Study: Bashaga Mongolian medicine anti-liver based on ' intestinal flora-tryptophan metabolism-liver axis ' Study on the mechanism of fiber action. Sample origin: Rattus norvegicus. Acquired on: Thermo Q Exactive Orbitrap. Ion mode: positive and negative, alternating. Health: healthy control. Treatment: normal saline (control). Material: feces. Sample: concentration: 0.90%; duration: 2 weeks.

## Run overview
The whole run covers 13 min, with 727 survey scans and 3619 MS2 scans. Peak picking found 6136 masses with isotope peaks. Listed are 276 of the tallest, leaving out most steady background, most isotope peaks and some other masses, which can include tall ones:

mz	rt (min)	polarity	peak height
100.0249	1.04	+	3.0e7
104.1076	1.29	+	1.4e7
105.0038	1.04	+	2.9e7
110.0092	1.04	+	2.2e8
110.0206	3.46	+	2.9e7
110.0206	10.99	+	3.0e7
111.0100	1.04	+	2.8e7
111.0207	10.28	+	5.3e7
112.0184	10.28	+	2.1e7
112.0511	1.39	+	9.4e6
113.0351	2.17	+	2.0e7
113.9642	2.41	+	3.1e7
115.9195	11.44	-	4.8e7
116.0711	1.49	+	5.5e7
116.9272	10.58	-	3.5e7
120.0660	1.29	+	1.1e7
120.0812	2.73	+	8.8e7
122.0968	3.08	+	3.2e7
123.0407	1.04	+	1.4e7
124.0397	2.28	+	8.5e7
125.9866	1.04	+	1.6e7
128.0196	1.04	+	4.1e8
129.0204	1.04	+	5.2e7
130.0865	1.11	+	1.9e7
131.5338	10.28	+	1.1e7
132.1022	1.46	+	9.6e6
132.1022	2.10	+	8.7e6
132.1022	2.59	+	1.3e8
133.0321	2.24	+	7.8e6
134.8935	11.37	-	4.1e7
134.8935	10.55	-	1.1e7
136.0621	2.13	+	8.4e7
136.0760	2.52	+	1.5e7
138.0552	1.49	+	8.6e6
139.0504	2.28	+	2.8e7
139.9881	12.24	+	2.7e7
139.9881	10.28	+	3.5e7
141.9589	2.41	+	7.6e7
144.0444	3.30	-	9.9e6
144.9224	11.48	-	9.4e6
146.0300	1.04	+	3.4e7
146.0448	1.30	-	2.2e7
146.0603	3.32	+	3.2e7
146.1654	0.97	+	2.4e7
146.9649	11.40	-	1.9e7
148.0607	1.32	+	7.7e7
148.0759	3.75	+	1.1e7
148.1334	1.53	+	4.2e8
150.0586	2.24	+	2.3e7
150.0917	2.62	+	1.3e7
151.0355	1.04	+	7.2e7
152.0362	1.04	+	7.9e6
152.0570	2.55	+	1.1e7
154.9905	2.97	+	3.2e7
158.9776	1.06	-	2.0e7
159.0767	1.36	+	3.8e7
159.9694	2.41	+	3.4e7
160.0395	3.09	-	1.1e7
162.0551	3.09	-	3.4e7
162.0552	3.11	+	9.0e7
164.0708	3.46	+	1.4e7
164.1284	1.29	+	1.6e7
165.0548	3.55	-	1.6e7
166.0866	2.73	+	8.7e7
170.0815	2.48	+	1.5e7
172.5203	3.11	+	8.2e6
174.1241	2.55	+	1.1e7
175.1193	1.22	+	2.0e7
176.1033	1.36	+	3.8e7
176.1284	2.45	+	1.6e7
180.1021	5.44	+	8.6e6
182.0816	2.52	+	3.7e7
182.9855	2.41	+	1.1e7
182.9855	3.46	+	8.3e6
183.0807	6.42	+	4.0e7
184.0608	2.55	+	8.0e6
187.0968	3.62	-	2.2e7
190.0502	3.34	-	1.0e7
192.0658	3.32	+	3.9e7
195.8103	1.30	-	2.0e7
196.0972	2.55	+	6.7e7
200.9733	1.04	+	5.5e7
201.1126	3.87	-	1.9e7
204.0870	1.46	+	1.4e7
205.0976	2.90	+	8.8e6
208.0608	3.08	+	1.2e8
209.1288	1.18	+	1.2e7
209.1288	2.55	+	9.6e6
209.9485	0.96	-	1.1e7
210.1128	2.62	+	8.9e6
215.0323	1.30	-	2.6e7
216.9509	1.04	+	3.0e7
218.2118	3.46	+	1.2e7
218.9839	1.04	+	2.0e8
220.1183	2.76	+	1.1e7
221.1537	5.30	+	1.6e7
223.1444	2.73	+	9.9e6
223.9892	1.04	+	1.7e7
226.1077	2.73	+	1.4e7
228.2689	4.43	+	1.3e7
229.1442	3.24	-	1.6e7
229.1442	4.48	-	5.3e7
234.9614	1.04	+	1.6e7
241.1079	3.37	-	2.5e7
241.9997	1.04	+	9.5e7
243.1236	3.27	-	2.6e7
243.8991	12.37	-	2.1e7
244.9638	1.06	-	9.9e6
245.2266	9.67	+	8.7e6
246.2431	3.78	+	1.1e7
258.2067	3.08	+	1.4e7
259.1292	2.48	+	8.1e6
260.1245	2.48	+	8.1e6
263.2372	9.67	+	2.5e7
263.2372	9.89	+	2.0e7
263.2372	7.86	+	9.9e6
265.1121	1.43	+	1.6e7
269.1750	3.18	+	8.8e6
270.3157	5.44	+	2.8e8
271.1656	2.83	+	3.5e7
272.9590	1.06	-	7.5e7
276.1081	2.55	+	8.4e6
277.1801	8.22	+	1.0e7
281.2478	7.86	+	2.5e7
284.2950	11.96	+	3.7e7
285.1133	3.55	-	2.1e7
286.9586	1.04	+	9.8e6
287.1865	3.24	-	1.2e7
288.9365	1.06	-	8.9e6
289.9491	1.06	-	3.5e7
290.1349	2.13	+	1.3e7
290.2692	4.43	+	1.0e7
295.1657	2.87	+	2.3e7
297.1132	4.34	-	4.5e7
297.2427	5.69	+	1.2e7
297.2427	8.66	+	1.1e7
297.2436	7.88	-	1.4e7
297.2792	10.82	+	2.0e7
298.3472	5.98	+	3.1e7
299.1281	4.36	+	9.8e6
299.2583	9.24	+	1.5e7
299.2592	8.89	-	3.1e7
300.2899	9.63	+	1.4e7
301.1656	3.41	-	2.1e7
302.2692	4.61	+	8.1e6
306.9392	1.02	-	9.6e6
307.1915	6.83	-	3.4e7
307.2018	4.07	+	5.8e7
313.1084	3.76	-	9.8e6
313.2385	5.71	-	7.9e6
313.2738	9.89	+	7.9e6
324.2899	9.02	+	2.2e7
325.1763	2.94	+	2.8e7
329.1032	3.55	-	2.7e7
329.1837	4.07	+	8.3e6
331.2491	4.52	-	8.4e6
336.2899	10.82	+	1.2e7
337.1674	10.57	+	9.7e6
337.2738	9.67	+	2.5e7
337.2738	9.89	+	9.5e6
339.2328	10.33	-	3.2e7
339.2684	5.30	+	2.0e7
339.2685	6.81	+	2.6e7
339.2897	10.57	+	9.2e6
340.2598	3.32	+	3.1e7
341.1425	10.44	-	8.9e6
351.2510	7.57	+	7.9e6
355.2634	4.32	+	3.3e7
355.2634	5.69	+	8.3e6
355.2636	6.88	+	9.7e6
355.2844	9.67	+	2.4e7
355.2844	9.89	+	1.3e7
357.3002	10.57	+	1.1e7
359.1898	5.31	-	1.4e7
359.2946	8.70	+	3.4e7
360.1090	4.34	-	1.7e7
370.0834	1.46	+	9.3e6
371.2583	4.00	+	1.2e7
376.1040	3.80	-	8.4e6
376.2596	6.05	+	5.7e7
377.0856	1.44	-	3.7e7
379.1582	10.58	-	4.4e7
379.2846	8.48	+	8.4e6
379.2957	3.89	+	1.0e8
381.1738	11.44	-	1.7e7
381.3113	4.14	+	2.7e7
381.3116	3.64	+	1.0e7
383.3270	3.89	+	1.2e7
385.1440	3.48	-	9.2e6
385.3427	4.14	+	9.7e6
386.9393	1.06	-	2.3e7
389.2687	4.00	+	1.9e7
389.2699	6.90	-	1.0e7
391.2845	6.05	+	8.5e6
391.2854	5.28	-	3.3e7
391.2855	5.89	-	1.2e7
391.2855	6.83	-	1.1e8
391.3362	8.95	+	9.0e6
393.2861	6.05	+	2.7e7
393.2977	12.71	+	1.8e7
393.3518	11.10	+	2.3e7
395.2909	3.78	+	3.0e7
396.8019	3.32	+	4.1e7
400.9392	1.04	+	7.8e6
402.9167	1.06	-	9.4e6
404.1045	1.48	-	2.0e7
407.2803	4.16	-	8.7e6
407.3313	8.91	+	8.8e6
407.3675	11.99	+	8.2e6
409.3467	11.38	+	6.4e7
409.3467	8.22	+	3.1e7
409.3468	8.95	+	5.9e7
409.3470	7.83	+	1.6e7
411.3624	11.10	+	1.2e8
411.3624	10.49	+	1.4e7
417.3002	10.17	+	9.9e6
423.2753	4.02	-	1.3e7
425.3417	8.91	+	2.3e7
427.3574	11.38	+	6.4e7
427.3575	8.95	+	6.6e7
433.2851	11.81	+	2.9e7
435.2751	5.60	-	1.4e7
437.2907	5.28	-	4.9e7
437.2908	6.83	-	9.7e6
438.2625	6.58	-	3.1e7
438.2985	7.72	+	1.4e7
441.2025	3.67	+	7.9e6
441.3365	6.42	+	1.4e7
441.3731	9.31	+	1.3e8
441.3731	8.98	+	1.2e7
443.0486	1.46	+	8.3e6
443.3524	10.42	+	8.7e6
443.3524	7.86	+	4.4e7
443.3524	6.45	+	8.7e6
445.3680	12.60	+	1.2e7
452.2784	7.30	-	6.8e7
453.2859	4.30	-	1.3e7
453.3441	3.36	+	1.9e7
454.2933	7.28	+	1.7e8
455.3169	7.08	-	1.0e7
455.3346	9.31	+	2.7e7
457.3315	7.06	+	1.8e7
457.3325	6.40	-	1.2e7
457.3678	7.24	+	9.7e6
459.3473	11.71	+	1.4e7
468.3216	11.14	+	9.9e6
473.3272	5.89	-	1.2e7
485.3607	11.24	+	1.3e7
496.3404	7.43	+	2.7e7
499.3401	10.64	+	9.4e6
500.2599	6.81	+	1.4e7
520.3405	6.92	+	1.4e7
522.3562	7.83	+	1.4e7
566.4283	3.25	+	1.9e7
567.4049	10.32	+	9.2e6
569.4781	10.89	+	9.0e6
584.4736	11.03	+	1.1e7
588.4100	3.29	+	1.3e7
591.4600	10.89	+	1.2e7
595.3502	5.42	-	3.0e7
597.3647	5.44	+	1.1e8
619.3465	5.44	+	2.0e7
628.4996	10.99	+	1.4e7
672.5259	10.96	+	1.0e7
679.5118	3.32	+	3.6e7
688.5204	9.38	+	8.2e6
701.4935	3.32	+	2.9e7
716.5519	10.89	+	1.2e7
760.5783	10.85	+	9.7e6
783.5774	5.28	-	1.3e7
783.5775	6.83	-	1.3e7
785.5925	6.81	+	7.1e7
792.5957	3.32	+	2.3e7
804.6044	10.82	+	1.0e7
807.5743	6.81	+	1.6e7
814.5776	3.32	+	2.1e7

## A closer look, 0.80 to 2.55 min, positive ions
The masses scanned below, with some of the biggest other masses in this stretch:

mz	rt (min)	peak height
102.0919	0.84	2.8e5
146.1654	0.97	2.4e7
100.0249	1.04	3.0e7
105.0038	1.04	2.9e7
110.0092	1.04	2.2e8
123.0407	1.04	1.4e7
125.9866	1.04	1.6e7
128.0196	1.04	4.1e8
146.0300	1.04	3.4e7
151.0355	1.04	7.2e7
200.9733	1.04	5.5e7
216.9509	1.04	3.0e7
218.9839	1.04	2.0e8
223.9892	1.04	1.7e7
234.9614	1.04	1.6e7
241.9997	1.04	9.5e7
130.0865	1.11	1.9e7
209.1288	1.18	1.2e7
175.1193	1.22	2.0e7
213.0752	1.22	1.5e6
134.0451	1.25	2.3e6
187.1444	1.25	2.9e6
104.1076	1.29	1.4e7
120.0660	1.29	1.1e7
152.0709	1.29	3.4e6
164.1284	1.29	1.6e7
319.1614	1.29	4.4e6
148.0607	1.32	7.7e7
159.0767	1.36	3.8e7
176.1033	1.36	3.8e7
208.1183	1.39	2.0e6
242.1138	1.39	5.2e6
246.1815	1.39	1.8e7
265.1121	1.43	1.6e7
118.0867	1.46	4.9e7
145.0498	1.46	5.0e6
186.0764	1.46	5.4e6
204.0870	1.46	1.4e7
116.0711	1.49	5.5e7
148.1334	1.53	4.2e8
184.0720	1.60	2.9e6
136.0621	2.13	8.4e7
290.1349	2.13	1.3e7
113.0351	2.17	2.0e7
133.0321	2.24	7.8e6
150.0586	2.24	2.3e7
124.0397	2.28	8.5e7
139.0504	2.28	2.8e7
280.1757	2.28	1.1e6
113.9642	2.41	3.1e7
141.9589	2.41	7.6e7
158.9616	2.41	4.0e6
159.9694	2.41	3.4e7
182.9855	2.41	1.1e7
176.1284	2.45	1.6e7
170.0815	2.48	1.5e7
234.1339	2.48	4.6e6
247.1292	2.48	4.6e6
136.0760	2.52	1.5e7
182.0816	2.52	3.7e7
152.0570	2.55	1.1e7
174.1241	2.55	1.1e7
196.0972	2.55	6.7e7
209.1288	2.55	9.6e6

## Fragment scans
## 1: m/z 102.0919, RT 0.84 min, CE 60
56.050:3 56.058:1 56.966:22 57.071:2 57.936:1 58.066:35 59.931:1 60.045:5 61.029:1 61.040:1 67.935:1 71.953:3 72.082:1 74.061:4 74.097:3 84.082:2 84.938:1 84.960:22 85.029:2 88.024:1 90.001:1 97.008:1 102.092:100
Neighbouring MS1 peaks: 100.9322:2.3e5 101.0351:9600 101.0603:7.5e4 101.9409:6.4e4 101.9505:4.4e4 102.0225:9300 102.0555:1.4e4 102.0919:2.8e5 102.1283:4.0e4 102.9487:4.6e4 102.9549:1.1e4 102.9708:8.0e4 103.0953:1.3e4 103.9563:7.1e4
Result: The ion is C5H12NO+. Estimated probability 0.91.
Annotated peaks: 56.050 = C3H6N+; 57.071 = C4H9+; 58.066 = C3H8N+; 60.045 = C2H6NO+; 74.061 = C3H8NO+; 74.097 = C4H12N+; 84.082 = C5H10N+; 102.092 = C5H12NO+ precursor

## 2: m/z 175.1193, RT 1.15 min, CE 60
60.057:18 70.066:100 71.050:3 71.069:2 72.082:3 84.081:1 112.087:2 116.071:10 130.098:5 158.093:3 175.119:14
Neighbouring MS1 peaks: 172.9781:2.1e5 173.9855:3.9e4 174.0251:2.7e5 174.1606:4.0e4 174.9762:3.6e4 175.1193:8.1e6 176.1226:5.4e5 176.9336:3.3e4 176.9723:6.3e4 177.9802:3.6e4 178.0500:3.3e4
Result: [M+H]+, C6H14N4O2, N=C(N)NCCCC(N)C(=O)O, Arginine [level 2]. Compound class: Carboxylic acids and derivatives.
Annotated peaks: 70.066 = C4H8N+; 71.050 = C4H7O+; 72.082 = C4H10N+; 112.087 = C5H10N3+; 116.071 = C5H10NO2+ from *CCCC(N)C(=O)O; 130.098 = C5H12N3O+; 175.119 = C6H15N4O2+ precursor

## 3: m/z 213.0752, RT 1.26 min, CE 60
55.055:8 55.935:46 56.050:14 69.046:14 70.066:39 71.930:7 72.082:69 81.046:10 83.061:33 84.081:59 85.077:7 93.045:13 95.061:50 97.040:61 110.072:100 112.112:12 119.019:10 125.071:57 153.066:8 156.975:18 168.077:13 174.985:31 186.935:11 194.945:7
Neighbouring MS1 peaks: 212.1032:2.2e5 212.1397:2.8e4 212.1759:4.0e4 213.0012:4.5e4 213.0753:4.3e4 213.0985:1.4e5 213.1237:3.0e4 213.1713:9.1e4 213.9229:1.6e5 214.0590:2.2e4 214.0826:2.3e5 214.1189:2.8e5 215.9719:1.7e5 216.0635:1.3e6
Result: Appears at about the same time as scan 2, and together they fit one molecule, C6H14N4O2, as [M+H]+ there and [M+K]+ here. Tentatively Arginine, NC(N)=NCCCC(N)C(=O)O (C6H14N4O2, [M+K]+). Estimated probability 0.57. Class: Carboxylic acids and derivatives. This ion alone may not settle the call. The spectrum may be mixed.
Annotated peaks: 55.055 = C4H7+; 56.050 = C3H6N+; 69.046 = C3H5N2+; 70.066 = C4H8N+; 72.082 = C4H10N+; 81.046 = C4H5N2+; 83.061 = C4H7N2+; 84.081 = C5H10N+; 85.077 = C4H9N2+; 93.045 = C5H5N2+; 95.061 = C5H7N2+; 97.040 = C4H5N2O+; 110.072 = C5H8N3+; 125.071 = C6H9N2O+

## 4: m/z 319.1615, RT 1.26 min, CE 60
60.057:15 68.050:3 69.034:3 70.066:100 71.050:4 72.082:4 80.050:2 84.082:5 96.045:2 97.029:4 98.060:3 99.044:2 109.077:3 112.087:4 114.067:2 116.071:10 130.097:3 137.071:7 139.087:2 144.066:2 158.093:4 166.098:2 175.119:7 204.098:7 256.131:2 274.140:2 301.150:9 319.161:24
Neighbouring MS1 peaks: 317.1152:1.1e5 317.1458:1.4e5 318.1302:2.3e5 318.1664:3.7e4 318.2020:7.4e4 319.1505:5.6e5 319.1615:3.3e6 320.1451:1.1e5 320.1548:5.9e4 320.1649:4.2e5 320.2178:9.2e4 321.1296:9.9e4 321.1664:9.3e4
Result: Likely formula C12H22N4O6 ([M+H]+, ion C12H23N4O6+). Estimated probability 0.82. Class: Carboxylic acids and derivatives.
Annotated peaks: 70.066 = C4H8N+; 72.082 = C4H10N+; 84.082 = C5H10N+; 116.071 = C5H10NO2+; 137.071 = C7H9N2O+; 158.093 = C6H12N3O2+; 175.119 = C6H15N4O2+; 319.161 = C12H23N4O6+ precursor
Structure candidates for C12H22N4O6 [M+H]+, most likely first: Imidazolone A, NC(CCCN=C1NC(=O)C(CC(O)C(O)CO)N1)C(=O)O: 21%; NC1=NC(CC(O)C(O)CO)C(=O)N1CCCC(N)C(=O)O: 10%; NC(CCCN=C1NC(C(=O)O)CC(C(O)CO)N1)C(=O)O (in silico): 3%; NC(CCCN=C1NCC(C(=O)C(O)C(O)CO)N1)C(=O)O (in silico): 3%; something else: 63%

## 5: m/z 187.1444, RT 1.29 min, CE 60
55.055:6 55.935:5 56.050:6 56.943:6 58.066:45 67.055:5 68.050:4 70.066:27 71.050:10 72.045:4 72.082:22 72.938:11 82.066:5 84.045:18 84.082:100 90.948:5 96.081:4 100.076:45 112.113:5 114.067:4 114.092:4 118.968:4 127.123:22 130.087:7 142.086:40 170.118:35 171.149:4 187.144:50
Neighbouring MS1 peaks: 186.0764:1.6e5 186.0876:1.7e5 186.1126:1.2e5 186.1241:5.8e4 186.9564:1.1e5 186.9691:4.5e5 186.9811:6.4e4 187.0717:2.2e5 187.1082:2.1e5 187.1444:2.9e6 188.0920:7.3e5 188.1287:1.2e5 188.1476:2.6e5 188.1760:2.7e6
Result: The ion is C9H19N2O2+. Estimated probability 0.95.
Annotated peaks: 55.055 = C4H7+; 56.050 = C3H6N+; 58.066 = C3H8N+; 67.055 = C5H7+; 68.050 = C4H6N+; 70.066 = C4H8N+; 71.050 = C4H7O+; 72.082 = C4H10N+; 82.066 = C5H8N+; 84.045 = C4H6NO+; 84.082 = C5H10N+; 100.076 = C5H10NO+; 112.113 = C7H14N+; 114.092 = C6H12NO+; 127.123 = C7H15N2+; 130.087 = C6H12NO2+; 142.086 = C7H12NO2+; 170.118 = C9H16NO2+; 187.144 = C9H19N2O2+ precursor

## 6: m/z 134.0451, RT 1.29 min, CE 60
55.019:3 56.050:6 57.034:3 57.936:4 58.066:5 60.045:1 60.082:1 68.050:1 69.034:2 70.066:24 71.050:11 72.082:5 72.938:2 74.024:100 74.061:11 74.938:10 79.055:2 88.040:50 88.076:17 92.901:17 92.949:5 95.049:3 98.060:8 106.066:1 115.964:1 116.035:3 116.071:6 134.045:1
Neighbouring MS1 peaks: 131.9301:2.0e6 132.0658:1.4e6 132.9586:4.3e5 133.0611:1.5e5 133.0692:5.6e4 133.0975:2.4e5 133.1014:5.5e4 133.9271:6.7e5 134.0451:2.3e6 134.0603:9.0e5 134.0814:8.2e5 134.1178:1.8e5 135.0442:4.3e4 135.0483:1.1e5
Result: C4H7NO4, seen as [M+H]+; assigned to Aspartic acid, NC(CC(=O)O)C(=O)O. Estimated probability 0.96.
Annotated peaks: 56.050 = C3H6N+; 74.024 = C2H4NO2+; 88.040 = C3H6NO2+; 134.045 = C4H8NO4+ precursor
Structure candidates for C4H7NO4 [M+H]+, most likely first: Aspartic acid, NC(CC(=O)O)C(=O)O: 96%; something else: 4%

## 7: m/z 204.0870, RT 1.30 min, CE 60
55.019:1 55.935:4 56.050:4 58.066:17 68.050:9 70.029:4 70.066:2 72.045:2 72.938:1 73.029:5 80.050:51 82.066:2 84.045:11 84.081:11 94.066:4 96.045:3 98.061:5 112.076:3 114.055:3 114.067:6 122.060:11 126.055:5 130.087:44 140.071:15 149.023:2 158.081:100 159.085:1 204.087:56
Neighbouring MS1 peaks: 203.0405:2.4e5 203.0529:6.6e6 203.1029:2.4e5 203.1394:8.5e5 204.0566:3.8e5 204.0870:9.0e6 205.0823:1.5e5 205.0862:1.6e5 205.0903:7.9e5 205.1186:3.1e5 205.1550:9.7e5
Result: Likely formula C8H13NO5 ([M+H]+, ion C8H14NO5+). Estimated probability 0.91.
Annotated peaks: 56.050 = C3H6N+; 58.066 = C3H8N+; 68.050 = C4H6N+; 70.029 = C3H4NO+; 73.029 = C3H5O2+; 80.050 = C5H6N+; 84.045 = C4H6NO+; 84.081 = C5H10N+; 94.066 = C6H8N+; 98.061 = C5H8NO+; 122.060 = C7H8NO+; 126.055 = C6H8NO2+; 130.087 = C6H12NO2+; 140.071 = C7H10NO2+; 158.081 = C7H12NO3+; 204.087 = C8H14NO5+ precursor

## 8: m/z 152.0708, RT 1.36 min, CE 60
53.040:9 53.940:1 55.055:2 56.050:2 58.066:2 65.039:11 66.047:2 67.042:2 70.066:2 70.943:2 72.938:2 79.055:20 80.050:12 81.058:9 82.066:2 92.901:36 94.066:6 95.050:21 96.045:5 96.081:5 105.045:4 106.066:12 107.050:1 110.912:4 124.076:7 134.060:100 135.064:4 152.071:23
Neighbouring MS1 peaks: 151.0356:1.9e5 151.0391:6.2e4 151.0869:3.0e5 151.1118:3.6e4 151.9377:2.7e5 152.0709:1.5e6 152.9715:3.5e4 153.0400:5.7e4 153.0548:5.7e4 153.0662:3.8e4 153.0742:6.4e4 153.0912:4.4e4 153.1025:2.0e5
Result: The ion is C8H10NO2+. Estimated probability 1.00.
Annotated peaks: 53.040 = C4H5+; 65.039 = C5H5+; 79.055 = C6H7+; 80.050 = C5H6N+; 94.066 = C6H8N+; 95.050 = C6H7O+; 96.045 = C5H6NO+; 96.081 = C6H10N+; 106.066 = C7H8N+; 124.076 = C7H10NO+; 134.060 = C8H8NO+; 152.071 = C8H10NO2+ precursor

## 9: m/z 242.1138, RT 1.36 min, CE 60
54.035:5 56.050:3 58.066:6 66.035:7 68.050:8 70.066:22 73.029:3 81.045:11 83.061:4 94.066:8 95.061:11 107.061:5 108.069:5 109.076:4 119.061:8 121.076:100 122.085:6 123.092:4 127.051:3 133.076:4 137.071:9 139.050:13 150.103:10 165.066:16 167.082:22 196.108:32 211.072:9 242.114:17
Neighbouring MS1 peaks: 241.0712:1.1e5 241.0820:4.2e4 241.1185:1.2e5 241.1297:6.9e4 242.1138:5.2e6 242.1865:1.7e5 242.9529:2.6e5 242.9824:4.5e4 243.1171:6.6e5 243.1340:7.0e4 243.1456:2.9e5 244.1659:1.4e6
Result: Likely formula C10H15N3O4 ([M+H]+, ion C10H16N3O4+). Estimated probability 0.98.
Annotated peaks: 54.035 = C3H4N+; 58.066 = C3H8N+; 66.035 = C4H4N+; 68.050 = C4H6N+; 70.066 = C4H8N+; 81.045 = C4H5N2+; 94.066 = C6H8N+; 95.061 = C5H7N2+; 107.061 = C6H7N2+; 119.061 = C7H7N2+; 121.076 = C7H9N2+; 137.071 = C7H9N2O+; 139.050 = C6H7N2O2+; 150.103 = C8H12N3+; 165.066 = C8H9N2O2+; 167.082 = C8H11N2O2+; 196.108 = C9H14N3O2+; 211.072 = C9H11N2O4+; 242.114 = C10H16N3O4+ precursor

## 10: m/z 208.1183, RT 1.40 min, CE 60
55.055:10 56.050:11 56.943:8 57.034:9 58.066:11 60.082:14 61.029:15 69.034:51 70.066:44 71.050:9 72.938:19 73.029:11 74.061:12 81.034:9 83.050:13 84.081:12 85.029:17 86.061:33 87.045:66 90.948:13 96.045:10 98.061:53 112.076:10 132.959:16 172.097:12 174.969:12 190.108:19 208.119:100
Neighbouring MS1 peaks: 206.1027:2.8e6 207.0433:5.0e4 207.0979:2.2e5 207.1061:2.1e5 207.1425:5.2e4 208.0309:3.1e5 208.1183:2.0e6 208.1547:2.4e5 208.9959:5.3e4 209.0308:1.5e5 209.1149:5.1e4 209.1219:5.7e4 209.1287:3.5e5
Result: The ion is C8H18NO5+. Estimated probability 0.99.
Annotated peaks: 55.055 = C4H7+; 56.050 = C3H6N+; 57.034 = C3H5O+; 58.066 = C3H8N+; 60.082 = C3H10N+; 61.029 = C2H5O2+; 69.034 = C4H5O+; 70.066 = C4H8N+; 71.050 = C4H7O+; 73.029 = C3H5O2+; 74.061 = C3H8NO+; 81.034 = C5H5O+; 83.050 = C5H7O+; 84.081 = C5H10N+; 85.029 = C4H5O2+; 86.061 = C4H8NO+; 87.045 = C4H7O2+; 96.045 = C5H6NO+; 98.061 = C5H8NO+; 112.076 = C6H10NO+; 172.097 = C8H14NO3+; 190.108 = C8H16NO4+; 208.119 = C8H18NO5+ precursor
Structure candidates, most likely first: O=C(O)CCCNCC(O)C(O)CO as [M+H]+: 13%; 4-(2,3,4-trihydroxybutylamino)butane-1,2,3-triol, OCC(O)C(O)CNCC(O)C(O)CO as [M+H-H2O]+: 3%; something else: 84%

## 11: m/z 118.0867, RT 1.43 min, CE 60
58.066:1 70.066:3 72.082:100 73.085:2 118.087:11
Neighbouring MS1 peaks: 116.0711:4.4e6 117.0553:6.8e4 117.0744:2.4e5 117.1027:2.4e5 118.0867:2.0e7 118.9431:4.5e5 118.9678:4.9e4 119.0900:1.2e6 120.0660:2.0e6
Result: The ion is C5H12NO2+. Estimated probability 1.00. Class: Carboxylic acids and derivatives.
Annotated peaks: 72.082 = C4H10N+; 118.087 = C5H12NO2+ precursor

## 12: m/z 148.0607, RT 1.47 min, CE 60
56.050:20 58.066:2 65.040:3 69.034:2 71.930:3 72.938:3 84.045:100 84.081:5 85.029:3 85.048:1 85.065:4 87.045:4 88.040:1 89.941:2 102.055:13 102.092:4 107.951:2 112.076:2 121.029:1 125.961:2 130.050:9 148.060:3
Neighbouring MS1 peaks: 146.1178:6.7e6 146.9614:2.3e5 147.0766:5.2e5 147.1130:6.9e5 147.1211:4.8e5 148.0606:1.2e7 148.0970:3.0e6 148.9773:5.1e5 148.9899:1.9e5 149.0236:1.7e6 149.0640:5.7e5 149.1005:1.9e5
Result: [M+H]+ of glutamic acid (C5H9NO4); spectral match. NC(CCC(=O)O)C(=O)O A positional isomer or stereoisomer could give the same spectrum.
Annotated peaks: 56.050 = C3H6N+; 84.045 = C4H6NO+; 85.029 = C4H5O2+; 102.055 = C4H8NO2+; 130.050 = C5H8NO3+; 148.060 = C5H10NO4+ precursor

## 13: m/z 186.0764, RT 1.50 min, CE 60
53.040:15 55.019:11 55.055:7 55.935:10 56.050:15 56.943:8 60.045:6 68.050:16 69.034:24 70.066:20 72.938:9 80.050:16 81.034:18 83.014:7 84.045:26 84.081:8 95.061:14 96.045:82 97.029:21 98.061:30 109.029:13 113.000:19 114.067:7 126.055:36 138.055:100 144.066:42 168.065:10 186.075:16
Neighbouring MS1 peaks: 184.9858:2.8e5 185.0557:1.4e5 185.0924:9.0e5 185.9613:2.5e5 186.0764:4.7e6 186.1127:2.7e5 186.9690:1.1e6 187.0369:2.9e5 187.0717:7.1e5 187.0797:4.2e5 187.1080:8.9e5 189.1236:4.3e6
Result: The ion is C8H12NO4+. Estimated probability 1.00.
Annotated peaks: 53.040 = C4H5+; 55.019 = C3H3O+; 55.055 = C4H7+; 56.050 = C3H6N+; 60.045 = C2H6NO+; 68.050 = C4H6N+; 69.034 = C4H5O+; 70.066 = C4H8N+; 80.050 = C5H6N+; 81.034 = C5H5O+; 83.014 = C4H3O2+; 84.045 = C4H6NO+; 84.081 = C5H10N+; 96.045 = C5H6NO+; 97.029 = C5H5O2+; 98.061 = C5H8NO+; 109.029 = C6H5O2+; 126.055 = C6H8NO2+; 138.055 = C7H8NO2+; 144.066 = C6H10NO3+; 168.065 = C8H10NO3+; 186.075 = C8H12NO4+ precursor

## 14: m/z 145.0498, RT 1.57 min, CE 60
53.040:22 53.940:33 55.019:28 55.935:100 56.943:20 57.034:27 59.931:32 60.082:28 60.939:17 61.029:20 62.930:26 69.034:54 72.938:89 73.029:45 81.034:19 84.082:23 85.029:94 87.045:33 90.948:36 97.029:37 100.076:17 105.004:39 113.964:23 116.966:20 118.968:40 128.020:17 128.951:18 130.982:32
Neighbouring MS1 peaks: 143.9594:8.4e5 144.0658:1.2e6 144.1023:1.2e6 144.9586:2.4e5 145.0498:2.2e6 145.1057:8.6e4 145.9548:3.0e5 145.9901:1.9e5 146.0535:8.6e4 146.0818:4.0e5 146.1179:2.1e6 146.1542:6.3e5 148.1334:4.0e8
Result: Losses from the precursor: C2H4O2 to 85.029, CH2O2 + H2O to 81.034. By mass alone: 97.029 C5H5O2+, 87.045 C4H7O2+, 85.029 C4H5O2+, 81.034 C5H5O+, 73.029 C3H5O2+. Possible markers: 85.029 (the acylcarnitine marker).

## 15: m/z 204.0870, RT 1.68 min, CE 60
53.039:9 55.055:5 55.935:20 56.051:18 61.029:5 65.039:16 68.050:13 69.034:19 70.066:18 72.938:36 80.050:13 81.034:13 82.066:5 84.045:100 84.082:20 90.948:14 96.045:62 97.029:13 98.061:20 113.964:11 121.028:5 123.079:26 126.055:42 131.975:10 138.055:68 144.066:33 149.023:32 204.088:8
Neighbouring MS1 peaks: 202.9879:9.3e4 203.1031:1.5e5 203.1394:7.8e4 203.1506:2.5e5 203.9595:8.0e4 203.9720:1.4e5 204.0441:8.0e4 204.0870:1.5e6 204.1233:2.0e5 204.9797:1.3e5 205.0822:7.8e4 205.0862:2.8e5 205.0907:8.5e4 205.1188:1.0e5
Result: The ion is C8H14NO5+. Estimated probability 1.00.
Annotated peaks: 53.039 = C4H5+; 55.055 = C4H7+; 56.051 = C3H6N+; 61.029 = C2H5O2+; 65.039 = C5H5+; 68.050 = C4H6N+; 69.034 = C4H5O+; 70.066 = C4H8N+; 80.050 = C5H6N+; 81.034 = C5H5O+; 82.066 = C5H8N+; 84.045 = C4H6NO+; 84.082 = C5H10N+; 96.045 = C5H6NO+; 97.029 = C5H5O2+; 98.061 = C5H8NO+; 121.028 = C7H5O2+; 126.055 = C6H8NO2+; 138.055 = C7H8NO2+; 144.066 = C6H10NO3+; 204.088 = C8H14NO5+ precursor

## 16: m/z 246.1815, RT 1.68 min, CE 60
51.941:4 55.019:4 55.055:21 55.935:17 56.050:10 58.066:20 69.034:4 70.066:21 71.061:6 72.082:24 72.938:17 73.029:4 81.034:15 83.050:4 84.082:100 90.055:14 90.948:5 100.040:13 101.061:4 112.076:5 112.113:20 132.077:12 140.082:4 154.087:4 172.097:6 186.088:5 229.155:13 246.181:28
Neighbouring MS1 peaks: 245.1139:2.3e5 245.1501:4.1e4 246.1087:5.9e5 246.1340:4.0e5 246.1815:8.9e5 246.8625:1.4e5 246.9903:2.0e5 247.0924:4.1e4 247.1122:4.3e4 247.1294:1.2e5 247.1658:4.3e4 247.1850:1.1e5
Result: Likely formula C11H23N3O3 ([M+H]+, ion C11H24N3O3+). Estimated probability 0.92.
Annotated peaks: 55.055 = C4H7+; 56.050 = C3H6N+; 58.066 = C3H8N+; 70.066 = C4H8N+; 71.061 = C3H7N2+; 72.082 = C4H10N+; 73.029 = C3H5O2+; 81.034 = C5H5O+; 83.050 = C5H7O+; 84.082 = C5H10N+; 90.055 = C3H8NO2+; 100.040 = C4H6NO2+; 112.076 = C6H10NO+; 112.113 = C7H14N+; 132.077 = C4H10N3O2+; 154.087 = C8H12NO2+; 172.097 = C8H14NO3+; 229.155 = C11H21N2O3+; 246.181 = C11H24N3O3+ precursor
Structure candidates for C11H23N3O3 [M+H]+, most likely first: N8-succinylspermidine, NCCCNCCCCNC(=O)CCC(=O)O: 37%; something else: 63%

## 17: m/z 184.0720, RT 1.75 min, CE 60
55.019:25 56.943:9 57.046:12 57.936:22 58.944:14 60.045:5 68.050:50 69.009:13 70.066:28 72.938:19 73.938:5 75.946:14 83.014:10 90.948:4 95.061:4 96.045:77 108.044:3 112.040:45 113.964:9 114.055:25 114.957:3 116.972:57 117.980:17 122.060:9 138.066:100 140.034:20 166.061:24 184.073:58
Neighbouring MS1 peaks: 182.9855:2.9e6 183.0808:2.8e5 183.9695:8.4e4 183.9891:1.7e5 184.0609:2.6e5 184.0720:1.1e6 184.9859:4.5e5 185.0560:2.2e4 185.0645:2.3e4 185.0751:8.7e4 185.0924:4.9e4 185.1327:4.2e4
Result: Likely formula C7H9N3O3 ([M+H]+, ion C7H10N3O3+). Estimated probability 0.92.
Annotated peaks: 55.019 = C3H3O+; 57.046 = C2H5N2+; 60.045 = C2H6NO+; 68.050 = C4H6N+; 69.009 = C2HN2O+; 70.066 = C4H8N+; 83.014 = C4H3O2+; 96.045 = C5H6NO+; 112.040 = C5H6NO2+; 114.055 = C5H8NO2+; 138.066 = C6H8N3O+; 140.034 = C6H6NO3+; 166.061 = C7H8N3O2+; 184.073 = C7H10N3O3+ precursor
Structure candidates for C7H9N3O3 [M+H]+, most likely first: Cc1nc(N)[nH]c(=O)c1CC(=O)O: 36%; something else: 64%

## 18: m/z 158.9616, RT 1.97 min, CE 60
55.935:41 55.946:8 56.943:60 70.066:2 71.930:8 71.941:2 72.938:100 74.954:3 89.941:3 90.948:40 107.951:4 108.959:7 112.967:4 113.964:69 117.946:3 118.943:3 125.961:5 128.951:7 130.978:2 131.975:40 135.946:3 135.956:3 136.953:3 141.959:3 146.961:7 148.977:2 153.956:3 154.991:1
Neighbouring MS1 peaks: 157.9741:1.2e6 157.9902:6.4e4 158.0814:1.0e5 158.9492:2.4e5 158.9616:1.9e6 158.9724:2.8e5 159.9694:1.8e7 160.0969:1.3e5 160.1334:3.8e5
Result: Reads as salt cluster ion. Estimated probability 0.80.

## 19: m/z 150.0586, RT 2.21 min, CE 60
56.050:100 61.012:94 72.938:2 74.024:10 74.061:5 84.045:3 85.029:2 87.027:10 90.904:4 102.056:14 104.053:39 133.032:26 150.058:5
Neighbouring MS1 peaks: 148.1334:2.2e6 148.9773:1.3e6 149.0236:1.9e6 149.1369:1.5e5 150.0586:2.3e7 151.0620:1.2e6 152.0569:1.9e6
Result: C5H11NO2S, seen as [M+H]+; assigned to Methionine, CSCCC(N)C(=O)O. Estimated probability 0.93. Class: Carboxylic acids and derivatives.
Annotated peaks: 56.050 = C3H6N+; 61.012 = C2H5S+; 74.024 = C2H4NO2+; 74.061 = C3H8NO+; 87.027 = C4H7S+; 102.056 = C4H8NO2+; 104.053 = C4H10NS+; 133.032 = C5H9O2S+; 150.058 = C5H12NO2S+ precursor
Structure candidates for C5H11NO2S [M+H]+, most likely first: Methionine, CSCCC(N)C(=O)O: 93%; something else: 7%

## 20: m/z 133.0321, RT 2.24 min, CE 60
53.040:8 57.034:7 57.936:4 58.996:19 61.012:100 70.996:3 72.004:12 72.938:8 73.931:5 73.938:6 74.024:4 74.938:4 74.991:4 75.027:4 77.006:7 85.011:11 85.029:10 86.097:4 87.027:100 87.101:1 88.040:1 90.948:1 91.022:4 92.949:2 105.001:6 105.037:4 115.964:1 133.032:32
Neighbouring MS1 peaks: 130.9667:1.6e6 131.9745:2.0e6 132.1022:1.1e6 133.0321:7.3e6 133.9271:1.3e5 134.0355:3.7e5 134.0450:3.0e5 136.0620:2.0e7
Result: Elutes with scan 19, and the two masses fit one molecule, C5H11NO2S, as [M+H]+ there and [M+H-NH3]+ here. That would make the ion C5H9O2S+.
Annotated peaks: 53.040 = C4H5+; 57.034 = C3H5O+; 58.996 = C2H3S+; 61.012 = C2H5S+; 74.991 = C2H3OS+; 75.027 = C3H7S+; 77.006 = C2H5OS+; 85.011 = C4H5S+; 85.029 = C4H5O2+; 87.027 = C4H7S+; 105.001 = C3H5O2S+; 133.032 = C5H9O2S+ precursor
Structure candidates for C5H8O2S [M+H]+, most likely first: 3-methylsulfanyloxolan-2-one, CSC1CCOC1=O: 42%; something else: 58%

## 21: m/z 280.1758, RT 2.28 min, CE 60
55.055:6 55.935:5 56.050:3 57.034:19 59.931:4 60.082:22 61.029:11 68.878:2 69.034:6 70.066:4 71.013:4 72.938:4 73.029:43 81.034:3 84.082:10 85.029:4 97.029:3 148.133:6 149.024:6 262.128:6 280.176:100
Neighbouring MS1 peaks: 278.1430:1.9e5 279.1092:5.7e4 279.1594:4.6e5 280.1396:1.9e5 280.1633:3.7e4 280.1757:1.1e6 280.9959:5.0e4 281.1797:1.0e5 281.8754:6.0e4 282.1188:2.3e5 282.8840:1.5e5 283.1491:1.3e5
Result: The ion is C12H26NO6+. Estimated probability 0.91.
Annotated peaks: 55.055 = C4H7+; 56.050 = C3H6N+; 57.034 = C3H5O+; 60.082 = C3H10N+; 61.029 = C2H5O2+; 69.034 = C4H5O+; 70.066 = C4H8N+; 71.013 = C3H3O2+; 73.029 = C3H5O2+; 81.034 = C5H5O+; 84.082 = C5H10N+; 85.029 = C4H5O2+; 97.029 = C5H5O2+; 148.133 = C7H18NO2+; 280.176 = C12H26NO6+ precursor

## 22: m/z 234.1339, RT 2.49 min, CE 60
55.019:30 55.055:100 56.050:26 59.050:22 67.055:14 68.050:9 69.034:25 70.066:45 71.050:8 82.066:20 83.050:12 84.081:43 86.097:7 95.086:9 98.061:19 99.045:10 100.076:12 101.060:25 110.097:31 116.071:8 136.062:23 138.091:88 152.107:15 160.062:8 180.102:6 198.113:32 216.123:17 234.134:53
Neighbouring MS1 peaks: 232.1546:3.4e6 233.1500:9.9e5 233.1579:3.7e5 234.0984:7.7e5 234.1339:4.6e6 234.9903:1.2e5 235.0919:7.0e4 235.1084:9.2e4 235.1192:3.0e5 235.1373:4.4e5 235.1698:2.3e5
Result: Likely formula C10H19NO5 ([M+H]+, ion C10H20NO5+). Estimated probability 0.90.
Annotated peaks: 55.019 = C3H3O+; 55.055 = C4H7+; 56.050 = C3H6N+; 59.050 = C3H7O+; 67.055 = C5H7+; 68.050 = C4H6N+; 69.034 = C4H5O+; 70.066 = C4H8N+; 71.050 = C4H7O+; 82.066 = C5H8N+; 83.050 = C5H7O+; 84.081 = C5H10N+; 86.097 = C5H12N+; 95.086 = C7H11+; 98.061 = C5H8NO+; 99.045 = C5H7O2+; 100.076 = C5H10NO+; 101.060 = C5H9O2+; 110.097 = C7H12N+; 116.071 = C5H10NO2+; 136.062 = C4H10NO4+; 138.091 = C8H12NO+; 152.107 = C9H14NO+; 160.062 = C6H10NO4+; 180.102 = C10H14NO2+; 198.113 = C10H16NO3+; 234.134 = C10H20NO5+ precursor

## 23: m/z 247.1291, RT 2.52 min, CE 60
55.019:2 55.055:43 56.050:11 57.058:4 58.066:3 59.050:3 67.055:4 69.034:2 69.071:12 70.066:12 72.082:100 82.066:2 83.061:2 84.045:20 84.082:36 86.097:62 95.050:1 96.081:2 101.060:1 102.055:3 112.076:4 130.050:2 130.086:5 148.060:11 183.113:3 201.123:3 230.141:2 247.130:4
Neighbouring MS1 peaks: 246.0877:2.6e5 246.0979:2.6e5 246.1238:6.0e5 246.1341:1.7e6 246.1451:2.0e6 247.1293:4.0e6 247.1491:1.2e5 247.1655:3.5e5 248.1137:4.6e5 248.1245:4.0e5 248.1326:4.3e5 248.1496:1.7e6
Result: Likely formula C10H18N2O5 ([M+H]+, ion C10H19N2O5+). Estimated probability 0.98. Class: Carboxylic acids and derivatives.
Annotated peaks: 55.055 = C4H7+; 56.050 = C3H6N+; 69.071 = C5H9+; 70.066 = C4H8N+; 72.082 = C4H10N+; 84.045 = C4H6NO+; 84.082 = C5H10N+; 86.097 = C5H12N+; 130.086 = C6H12NO2+; 148.060 = C5H10NO4+; 247.130 = C10H19N2O5+ precursor
Structure candidates for C10H18N2O5 [M+H]+, most likely first: gamma-glutamylvaline, CC(C)C(NC(=O)CCC(N)C(=O)O)C(=O)O: 7%; Val-Glu, CC(C)C(N)C(=O)NC(CCC(=O)O)C(=O)O: 4%; something else: 89%

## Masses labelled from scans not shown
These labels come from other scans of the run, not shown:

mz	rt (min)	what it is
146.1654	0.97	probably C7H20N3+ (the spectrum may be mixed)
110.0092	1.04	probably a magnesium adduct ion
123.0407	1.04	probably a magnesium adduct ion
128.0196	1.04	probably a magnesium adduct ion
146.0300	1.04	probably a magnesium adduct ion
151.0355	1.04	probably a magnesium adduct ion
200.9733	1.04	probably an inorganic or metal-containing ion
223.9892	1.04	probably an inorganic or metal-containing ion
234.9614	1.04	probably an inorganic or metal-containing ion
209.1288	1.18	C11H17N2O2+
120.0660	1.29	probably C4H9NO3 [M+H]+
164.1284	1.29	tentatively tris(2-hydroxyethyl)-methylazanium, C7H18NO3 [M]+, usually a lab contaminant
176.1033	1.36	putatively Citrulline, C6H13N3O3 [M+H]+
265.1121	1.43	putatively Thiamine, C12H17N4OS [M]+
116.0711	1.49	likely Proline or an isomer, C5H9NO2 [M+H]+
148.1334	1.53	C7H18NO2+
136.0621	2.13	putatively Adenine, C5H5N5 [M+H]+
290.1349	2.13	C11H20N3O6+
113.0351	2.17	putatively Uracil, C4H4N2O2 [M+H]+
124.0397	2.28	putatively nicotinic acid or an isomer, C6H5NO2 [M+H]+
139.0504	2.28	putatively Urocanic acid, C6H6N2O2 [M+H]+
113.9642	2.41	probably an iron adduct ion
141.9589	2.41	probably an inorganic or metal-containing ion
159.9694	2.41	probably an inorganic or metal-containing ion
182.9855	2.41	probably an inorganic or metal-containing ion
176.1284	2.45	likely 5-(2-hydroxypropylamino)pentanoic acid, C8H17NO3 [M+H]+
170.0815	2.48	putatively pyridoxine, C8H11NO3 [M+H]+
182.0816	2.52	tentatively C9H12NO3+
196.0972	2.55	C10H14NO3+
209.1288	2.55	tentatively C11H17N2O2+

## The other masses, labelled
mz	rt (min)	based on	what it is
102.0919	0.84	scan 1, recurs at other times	C5H12NO+ (perhaps background, or a peak's tail)
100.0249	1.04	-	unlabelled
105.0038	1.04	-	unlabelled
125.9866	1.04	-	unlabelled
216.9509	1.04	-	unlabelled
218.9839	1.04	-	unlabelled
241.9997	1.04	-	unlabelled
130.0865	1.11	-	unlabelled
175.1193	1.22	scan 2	putatively Arginine, C6H14N4O2 [M+H]+
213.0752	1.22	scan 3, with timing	probably [M+K]+ of the molecule that gives 175.1193 (putatively Arginine)
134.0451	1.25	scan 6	Aspartic acid, C4H7NO4 [M+H]+
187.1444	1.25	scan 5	C9H19N2O2+
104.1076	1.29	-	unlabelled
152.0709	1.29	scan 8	C8H10NO2+
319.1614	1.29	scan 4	probably C12H22N4O6 [M+H]+
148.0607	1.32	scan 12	putatively glutamic acid, C5H9NO4 [M+H]+
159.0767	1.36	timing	probably [M+H-NH3]+ of the molecule that gives 176.1033 (putatively Citrulline)
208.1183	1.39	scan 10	C8H18NO5+
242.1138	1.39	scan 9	probably C10H15N3O4 [M+H]+
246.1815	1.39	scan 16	probably C11H23N3O3 [M+H]+
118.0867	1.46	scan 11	C5H12NO2+
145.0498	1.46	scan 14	unlabelled
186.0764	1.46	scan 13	C8H12NO4+
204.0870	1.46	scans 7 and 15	probably C8H13NO5 [M+H]+
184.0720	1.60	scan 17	probably C7H9N3O3 [M+H]+
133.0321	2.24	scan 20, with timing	probably [M+H-NH3]+ of the molecule that gives 150.0586 (Methionine)
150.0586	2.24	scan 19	Methionine, C5H11NO2S [M+H]+
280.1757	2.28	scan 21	C12H26NO6+
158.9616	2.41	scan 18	probably a salt cluster ion
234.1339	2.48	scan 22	probably C10H19NO5 [M+H]+
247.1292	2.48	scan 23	probably C10H18N2O5 [M+H]+
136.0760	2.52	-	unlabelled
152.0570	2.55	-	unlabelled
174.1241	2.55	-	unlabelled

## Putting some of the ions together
- At 1.22 min, 2 masses probably come from one molecule, putatively Arginine (C6H14N4O2): 175.1193 [M+H]+ and 213.0752 [M+K]+.
- At 1.36 min, 2 masses probably come from one molecule, putatively Citrulline (C6H13N3O3): 176.1033 [M+H]+ and 159.0767 [M+H-NH3]+.
- At 2.24 min, 2 masses probably come from one molecule, Methionine (C5H11NO2S): 150.0586 [M+H]+ and 133.0321 [M+H-NH3]+.